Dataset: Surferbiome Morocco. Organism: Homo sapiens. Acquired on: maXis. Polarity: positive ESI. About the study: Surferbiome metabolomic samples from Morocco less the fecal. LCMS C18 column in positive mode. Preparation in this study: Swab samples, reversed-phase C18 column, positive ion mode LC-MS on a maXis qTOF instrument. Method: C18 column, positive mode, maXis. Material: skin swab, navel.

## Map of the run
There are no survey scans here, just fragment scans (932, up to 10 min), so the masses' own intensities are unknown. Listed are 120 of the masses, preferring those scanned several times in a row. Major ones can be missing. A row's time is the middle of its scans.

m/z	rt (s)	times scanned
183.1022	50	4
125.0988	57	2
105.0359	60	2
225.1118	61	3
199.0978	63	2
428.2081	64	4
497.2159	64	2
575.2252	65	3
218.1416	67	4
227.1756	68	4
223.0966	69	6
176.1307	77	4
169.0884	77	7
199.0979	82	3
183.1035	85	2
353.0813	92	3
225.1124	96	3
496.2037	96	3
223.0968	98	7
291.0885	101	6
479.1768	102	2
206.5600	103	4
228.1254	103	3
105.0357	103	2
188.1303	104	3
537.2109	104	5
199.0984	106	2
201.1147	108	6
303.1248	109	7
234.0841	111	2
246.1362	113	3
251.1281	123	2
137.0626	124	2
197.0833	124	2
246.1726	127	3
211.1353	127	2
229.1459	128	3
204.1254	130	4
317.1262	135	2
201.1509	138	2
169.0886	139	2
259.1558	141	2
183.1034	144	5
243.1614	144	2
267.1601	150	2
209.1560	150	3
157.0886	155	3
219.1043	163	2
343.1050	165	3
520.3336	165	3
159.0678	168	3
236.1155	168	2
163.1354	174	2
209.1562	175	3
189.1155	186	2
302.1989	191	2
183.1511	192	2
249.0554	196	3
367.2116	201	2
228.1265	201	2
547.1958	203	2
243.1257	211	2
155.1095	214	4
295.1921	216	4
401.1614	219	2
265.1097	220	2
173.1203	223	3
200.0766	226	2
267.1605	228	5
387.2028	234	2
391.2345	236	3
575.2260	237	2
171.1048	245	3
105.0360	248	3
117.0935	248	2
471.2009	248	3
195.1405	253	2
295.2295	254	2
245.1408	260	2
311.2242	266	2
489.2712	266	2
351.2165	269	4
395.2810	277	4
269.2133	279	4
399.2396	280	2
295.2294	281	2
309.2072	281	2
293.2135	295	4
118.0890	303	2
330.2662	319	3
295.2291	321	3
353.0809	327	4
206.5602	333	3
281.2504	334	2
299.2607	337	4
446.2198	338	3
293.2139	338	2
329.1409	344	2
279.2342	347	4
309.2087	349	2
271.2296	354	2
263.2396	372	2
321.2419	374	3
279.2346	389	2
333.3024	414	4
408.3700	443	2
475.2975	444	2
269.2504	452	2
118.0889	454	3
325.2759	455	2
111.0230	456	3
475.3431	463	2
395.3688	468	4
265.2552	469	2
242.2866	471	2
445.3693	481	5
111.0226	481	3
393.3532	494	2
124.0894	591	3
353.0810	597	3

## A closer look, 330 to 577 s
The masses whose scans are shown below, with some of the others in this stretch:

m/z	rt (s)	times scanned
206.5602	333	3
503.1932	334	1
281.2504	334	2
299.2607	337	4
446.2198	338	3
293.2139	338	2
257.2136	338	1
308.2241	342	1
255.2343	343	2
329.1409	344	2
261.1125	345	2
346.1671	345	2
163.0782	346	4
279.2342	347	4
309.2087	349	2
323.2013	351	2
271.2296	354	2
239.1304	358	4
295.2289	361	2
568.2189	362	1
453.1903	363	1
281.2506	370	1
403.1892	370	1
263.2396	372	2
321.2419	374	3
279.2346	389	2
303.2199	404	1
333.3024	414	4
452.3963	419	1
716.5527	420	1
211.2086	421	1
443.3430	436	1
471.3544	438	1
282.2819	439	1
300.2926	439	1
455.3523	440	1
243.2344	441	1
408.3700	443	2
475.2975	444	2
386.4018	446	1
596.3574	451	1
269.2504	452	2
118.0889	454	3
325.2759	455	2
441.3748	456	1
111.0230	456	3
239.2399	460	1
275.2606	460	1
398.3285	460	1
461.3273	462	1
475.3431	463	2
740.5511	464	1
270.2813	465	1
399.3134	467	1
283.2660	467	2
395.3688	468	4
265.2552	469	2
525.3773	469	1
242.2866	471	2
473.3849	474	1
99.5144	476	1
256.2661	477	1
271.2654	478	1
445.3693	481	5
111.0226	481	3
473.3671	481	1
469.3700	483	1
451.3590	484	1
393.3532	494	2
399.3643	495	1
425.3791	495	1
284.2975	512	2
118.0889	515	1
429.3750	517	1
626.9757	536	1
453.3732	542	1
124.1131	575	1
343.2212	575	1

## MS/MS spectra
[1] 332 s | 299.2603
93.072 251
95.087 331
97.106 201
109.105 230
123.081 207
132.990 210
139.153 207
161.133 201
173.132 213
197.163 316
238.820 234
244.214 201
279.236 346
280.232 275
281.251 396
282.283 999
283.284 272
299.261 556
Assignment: Best ion formula, uncertain: C18H35O3+. Much of the strong signal is not assigned to this ion.

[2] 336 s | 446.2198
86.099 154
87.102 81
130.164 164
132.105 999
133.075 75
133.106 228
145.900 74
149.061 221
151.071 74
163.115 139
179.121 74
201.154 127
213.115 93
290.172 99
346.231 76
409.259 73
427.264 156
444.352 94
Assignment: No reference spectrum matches. No formula scored well. Low-mass fragments fit 132.105 C6H14NO2+.

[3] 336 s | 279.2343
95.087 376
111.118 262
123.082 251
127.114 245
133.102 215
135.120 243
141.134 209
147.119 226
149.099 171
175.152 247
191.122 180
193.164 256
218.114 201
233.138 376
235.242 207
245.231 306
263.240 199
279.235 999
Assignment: Best ion formula, uncertain: C18H31O2+.

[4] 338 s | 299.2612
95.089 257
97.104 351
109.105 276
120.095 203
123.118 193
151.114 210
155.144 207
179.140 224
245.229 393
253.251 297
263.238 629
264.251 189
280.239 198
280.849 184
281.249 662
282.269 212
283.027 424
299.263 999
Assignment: Composition C18H35O3+; not identified further. Much of the strong signal is not assigned to this ion.

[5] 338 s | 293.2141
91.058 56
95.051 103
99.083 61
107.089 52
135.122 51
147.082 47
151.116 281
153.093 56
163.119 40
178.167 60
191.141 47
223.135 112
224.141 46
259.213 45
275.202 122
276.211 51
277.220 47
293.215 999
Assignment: Best ion formula, uncertain: C18H29O3+.

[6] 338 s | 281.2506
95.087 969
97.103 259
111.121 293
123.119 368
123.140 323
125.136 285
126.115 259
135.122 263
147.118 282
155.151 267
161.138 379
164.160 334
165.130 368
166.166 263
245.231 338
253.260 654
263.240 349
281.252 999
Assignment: Best ion formula, uncertain: C18H33O2+.

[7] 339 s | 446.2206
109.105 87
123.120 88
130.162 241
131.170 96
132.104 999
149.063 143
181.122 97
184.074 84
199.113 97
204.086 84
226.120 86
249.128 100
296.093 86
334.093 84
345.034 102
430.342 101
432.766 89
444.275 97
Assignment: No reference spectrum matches. No formula scored well. Low-mass fragments fit 132.104 C6H14NO2+, 130.162 C8H20N+.

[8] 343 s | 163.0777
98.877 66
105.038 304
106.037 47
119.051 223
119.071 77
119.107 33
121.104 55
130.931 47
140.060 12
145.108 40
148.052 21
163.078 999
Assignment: Composition C10H11O2+; not identified further. A better scan would help confirm this.

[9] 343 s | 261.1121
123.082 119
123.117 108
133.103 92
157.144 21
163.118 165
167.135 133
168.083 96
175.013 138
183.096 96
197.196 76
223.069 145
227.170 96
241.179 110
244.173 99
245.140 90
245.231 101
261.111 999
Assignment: Composition C13H18NaO4+; not identified further. Another ion of the same compound would help confirm this.

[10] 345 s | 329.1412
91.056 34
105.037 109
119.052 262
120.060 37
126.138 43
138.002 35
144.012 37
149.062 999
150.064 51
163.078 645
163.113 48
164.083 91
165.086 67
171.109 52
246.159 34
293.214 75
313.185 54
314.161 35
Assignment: Ion C19H21O5+, likely [M+H]+ of C19H20O5; structure open. A better scan would help confirm this. (p = 0.81).
Fragment ions: 163.113 C11H15O+ (loss of C8H6O4); 163.078 C10H11O2+ (loss of C9H10O3); 149.062 C9H9O2+ (loss of C10H12O3)

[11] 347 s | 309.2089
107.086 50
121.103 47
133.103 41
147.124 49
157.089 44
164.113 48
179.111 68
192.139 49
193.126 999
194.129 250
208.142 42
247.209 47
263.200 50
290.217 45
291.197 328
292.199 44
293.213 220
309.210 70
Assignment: A weak lead: FA 18:4;O2, C18H28O4, [M+H]+. (p = 0.53).
Fragment ions: 309.210 C18H29O4+ (precursor); 291.197 C18H27O3+ (loss of H2O); 263.200 C17H27O2+ (loss of CH2O2); 247.209 C17H27O+ (loss of CH2O3); 193.126 C12H17O2+ (loss of C6H12O2); 133.103 C10H13+ (loss of C8H16O4); 121.103 C9H13+ (loss of C9H16O4); 107.086 C8H11+

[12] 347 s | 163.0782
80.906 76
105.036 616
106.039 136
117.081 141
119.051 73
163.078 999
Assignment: Composition C10H11O2+; not identified further. A better scan would help confirm this. (p = 0.94).
Fragment ions: 163.078 C10H11O2+ (precursor); 119.051 C8H7O+ (loss of C2H4O); 105.036 C7H5O+ (loss of C3H6O)
Chance of each structure for C10H10O2 [M+H]+: Benzoylacetone, CC(=O)CC(=O)c1ccccc1 (0.33); Allyl benzoate, C=CCOC(=O)c1ccccc1 (0.08); other (0.59)

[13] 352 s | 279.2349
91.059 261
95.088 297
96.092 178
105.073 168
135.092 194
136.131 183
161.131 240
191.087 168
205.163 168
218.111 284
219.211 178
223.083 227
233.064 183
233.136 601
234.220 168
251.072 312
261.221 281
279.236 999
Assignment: Best ion formula, uncertain: C18H31O2+.

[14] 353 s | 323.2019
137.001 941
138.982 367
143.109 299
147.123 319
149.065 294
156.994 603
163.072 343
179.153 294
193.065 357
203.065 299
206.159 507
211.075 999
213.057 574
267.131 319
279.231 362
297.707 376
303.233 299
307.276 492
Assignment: Best ion formula, uncertain: C15H32O5P+. A better scan would help confirm this. Much of the strong signal is not assigned to this ion.

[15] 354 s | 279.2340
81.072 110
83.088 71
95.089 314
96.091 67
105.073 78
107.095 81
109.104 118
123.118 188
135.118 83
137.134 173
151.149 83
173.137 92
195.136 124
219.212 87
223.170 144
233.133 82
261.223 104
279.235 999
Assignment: Composition C18H31O2+; not identified further.

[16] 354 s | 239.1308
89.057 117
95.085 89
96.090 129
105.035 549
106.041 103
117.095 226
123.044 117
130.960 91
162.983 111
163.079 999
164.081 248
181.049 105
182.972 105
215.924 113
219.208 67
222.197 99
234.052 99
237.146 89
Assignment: Best ion formula, uncertain: C13H19O4+. A better scan would help confirm this. Much of the strong signal is not assigned to this ion.

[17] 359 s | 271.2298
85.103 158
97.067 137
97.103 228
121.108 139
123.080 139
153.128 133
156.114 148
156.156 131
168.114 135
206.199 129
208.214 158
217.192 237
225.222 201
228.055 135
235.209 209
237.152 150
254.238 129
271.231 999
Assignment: Best ion formula, uncertain: C16H31O3+. A better scan would help confirm this.

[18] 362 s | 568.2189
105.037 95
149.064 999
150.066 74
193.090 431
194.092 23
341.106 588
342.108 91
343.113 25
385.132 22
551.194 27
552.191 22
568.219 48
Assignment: Composition C30H34NO10+; not identified further. (p = 0.99). Likely class: Benzene and substituted derivatives.
Fragment ions: 568.219 C30H34NO10+ (precursor); 341.106 C19H17O6+

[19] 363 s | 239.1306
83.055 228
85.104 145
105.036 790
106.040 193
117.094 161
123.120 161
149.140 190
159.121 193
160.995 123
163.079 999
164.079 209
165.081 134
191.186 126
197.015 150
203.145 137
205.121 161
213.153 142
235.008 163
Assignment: Composition C13H19O4+; not identified further. A better scan would help confirm this. Much of the strong signal is not assigned to this ion.

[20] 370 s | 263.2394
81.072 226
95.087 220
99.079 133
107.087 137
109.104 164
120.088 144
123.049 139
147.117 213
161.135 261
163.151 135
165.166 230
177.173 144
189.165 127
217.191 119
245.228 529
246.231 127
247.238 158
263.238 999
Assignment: Composition C18H31O+; not identified further. (p = 0.99).
Fragment ions: 263.238 C18H31O+ (precursor); 245.228 C18H29+ (loss of H2O); 189.165 C14H21+ (loss of C4H10O); 165.166 C12H21+ (loss of C6H10O); 161.135 C12H17+ (loss of C6H14O); 147.117 C11H15+ (loss of C7H16O); 109.104 C8H13+ (loss of C10H18O); 107.087 C8H11+ (loss of C10H20O); 95.087 C7H11+ (loss of C11H20O); 81.072 C6H9+ (loss of C12H22O)

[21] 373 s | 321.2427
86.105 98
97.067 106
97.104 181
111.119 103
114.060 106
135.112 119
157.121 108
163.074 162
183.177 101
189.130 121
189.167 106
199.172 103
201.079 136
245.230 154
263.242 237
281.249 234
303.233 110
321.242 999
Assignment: Best ion formula, uncertain: C20H33O3+.

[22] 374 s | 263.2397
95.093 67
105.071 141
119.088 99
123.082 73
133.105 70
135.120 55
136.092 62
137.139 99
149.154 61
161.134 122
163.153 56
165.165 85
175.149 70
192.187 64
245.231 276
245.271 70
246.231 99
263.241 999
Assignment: Composition C18H31O+; not identified further.

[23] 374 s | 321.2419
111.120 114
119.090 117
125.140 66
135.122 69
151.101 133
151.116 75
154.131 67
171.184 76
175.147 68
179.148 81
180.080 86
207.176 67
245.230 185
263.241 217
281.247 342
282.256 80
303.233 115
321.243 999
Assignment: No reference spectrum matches. Tentative formulas, best first: C20H33O3+ 0.62. Assuming C20H33O3+: peaks explained: 303.233 C20H31O2+, 263.241 C18H31O+, 245.230 C18H29+, 207.176 C14H23O+. Neutral losses: H2O to 303.233.

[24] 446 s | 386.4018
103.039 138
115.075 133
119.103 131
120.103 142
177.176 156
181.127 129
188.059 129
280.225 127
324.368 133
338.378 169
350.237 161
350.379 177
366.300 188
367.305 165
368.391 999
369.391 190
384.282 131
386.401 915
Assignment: Best ion formula, uncertain: C24H52NO2+. Much of the strong signal is not assigned to this ion.

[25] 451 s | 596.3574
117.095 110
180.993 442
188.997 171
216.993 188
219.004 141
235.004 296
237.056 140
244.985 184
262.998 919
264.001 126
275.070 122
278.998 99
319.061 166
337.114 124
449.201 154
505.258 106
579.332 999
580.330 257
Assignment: Best ion formula, uncertain: C28H55NO10P+. (p = 0.55).
Fragment ions: 580.330 C27H51NO10P+ (loss of CH4); 579.332 C28H52O10P+ (loss of NH3); 244.985 C8H6O7P+; 216.993 C7H6O6P+; 188.997 C6H6O5P+

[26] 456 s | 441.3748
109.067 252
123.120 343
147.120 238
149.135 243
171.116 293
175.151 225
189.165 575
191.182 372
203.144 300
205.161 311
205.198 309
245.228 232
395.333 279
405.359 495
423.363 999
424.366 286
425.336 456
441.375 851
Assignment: Composition C30H49O2+; not identified further. (p = 0.96).
Fragment ions: 441.375 C30H49O2+ (precursor); 423.363 C30H47O+ (loss of H2O); 395.333 C28H43O+ (loss of C2H6O); 245.228 C18H29+ (loss of C12H20O2); 205.198 C15H25+; 205.161 C14H21O+; 203.144 C14H19O+; 191.182 C14H23+; 189.165 C14H21+; 175.151 C13H19+; 149.135 C11H17+; 109.067 C7H9O+

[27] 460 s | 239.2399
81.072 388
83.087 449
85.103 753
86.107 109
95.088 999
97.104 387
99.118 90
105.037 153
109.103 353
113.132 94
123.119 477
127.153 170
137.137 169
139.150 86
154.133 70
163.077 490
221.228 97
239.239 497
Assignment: Composition C16H31O+; not identified further. (p = 1.00). Likely class: Fatty Acyls.
Fragment ions: 239.239 C16H31O+ (precursor); 221.228 C16H29+ (loss of H2O); 139.150 C10H19+ (loss of C6H12O); 123.119 C9H15+ (loss of C7H16O); 113.132 C8H17+ (loss of C8H14O); 109.103 C8H13+ (loss of C8H18O); 99.118 C7H15+ (loss of C9H16O); 97.104 C7H13+ (loss of C9H18O); 95.088 C7H11+ (loss of C9H20O); 85.103 C6H13+ (loss of C10H18O); 83.087 C6H11+ (loss of C10H20O); 81.072 C6H9+ (loss of C10H22O)

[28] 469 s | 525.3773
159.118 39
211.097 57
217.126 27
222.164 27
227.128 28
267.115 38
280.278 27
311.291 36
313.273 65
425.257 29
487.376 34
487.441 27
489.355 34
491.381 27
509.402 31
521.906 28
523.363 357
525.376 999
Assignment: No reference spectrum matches. No formula scored well.

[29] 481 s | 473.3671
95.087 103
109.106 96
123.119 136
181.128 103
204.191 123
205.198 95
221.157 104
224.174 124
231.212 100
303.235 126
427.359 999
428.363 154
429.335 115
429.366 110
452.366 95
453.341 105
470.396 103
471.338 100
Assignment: Composition C30H49O4+; not identified further. (p = 0.97).
Fragment ions: 427.359 C29H47O2+ (loss of CH2O2); 303.235 C20H31O2+ (loss of C10H18O2); 231.212 C17H27+; 221.157 C14H21O2+; 205.198 C15H25+; 123.119 C9H15+; 95.087 C7H11+

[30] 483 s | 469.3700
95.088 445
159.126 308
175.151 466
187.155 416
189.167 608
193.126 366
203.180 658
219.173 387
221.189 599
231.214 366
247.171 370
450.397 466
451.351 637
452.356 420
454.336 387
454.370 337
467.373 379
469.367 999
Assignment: Best ion formula, uncertain: C31H49O3+.

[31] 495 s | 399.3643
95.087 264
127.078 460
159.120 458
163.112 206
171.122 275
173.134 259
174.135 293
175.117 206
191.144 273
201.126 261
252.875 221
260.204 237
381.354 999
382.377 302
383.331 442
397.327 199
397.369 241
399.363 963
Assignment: Best ion formula, uncertain: C28H47O+.

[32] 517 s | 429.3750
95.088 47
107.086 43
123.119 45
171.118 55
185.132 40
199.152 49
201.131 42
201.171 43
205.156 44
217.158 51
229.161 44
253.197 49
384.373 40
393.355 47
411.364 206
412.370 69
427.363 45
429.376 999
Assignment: Composition C29H49O2+; not identified further. (p = 0.96).
Fragment ions: 429.376 C29H49O2+ (precursor); 411.364 C29H47O+ (loss of H2O); 393.355 C29H45+ (loss of 2 H2O); 229.161 C16H21O+; 201.131 C14H17O+; 171.118 C13H15+; 123.119 C9H15+; 107.086 C8H11+

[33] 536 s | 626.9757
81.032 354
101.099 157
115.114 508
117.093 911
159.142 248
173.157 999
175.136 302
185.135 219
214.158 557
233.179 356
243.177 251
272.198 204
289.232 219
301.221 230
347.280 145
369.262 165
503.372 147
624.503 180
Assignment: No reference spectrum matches. No formula scored well. Low-mass fragments fit 173.157 C10H21O2+, 115.114 C7H15O+.

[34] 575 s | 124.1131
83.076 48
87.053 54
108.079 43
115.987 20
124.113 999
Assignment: Best ion formula, uncertain: C8H14N+.

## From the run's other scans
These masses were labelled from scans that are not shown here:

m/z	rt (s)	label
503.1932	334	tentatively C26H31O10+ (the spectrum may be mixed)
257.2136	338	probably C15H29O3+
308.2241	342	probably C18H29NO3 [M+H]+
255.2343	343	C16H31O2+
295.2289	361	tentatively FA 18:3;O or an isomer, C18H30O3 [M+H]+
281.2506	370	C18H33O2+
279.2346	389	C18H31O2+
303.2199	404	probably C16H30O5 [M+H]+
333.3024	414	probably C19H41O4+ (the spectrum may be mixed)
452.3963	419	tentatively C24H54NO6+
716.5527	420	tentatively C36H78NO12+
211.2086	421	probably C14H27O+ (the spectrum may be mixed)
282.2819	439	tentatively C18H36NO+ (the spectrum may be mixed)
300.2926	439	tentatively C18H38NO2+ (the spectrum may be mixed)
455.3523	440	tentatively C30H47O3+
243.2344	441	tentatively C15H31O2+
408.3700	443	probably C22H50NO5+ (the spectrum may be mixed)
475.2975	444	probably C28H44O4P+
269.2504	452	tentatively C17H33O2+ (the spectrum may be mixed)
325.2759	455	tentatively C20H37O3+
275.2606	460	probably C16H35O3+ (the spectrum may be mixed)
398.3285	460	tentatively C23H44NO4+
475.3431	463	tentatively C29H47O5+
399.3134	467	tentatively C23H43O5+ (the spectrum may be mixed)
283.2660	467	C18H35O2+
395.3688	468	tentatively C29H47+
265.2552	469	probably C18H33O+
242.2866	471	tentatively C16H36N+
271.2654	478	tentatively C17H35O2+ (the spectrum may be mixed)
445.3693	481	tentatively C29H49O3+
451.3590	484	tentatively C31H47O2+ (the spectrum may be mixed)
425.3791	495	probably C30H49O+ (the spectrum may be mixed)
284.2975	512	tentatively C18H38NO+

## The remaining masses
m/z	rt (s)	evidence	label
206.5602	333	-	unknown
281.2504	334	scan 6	tentatively C18H33O2+
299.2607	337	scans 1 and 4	tentatively C18H35O3+ (the spectrum may be mixed)
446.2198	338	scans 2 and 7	unknown
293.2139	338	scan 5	tentatively C18H29O3+
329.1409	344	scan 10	probably C19H20O5 [M+H]+
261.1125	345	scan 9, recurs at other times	probably C13H18NaO4+ (perhaps background, or a peak's tail)
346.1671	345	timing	probably [M+NH4]+ of the molecule that gives 329.1409 (C19H20O5)
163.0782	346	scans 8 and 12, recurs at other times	probably C10H11O2+ (perhaps background, or a peak's tail)
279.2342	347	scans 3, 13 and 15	tentatively C18H31O2+
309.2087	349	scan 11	tentatively FA 18:4;O2, C18H28O4 [M+H]+
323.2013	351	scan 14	tentatively C15H32O5P+ (the spectrum may be mixed)
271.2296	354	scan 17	tentatively C16H31O3+
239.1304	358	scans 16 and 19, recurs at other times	tentatively C13H19O4+ (the spectrum may be mixed) (perhaps background, or a peak's tail)
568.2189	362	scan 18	C30H34NO10+
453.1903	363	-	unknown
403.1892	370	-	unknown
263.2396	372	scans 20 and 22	C18H31O+
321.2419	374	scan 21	tentatively C20H33O3+
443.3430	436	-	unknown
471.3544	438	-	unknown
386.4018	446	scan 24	tentatively C24H52NO2+ (the spectrum may be mixed)
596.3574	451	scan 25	tentatively C28H55NO10P+
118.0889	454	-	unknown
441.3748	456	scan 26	C30H49O2+
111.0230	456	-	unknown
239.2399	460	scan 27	C16H31O+
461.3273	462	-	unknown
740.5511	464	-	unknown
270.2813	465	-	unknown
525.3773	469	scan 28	unknown
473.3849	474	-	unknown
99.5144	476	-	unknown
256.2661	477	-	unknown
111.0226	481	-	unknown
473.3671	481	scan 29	C30H49O4+
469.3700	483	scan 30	tentatively C31H49O3+
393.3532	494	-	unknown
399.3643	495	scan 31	tentatively C28H47O+
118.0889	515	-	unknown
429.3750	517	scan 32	C29H49O2+
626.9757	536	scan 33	unknown
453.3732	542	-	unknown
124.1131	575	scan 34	tentatively C8H14N+
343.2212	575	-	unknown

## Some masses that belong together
- At 344 s, 2 masses probably come from one molecule, C19H20O5: 329.1409 [M+H]+ and 346.1671 [M+NH4]+.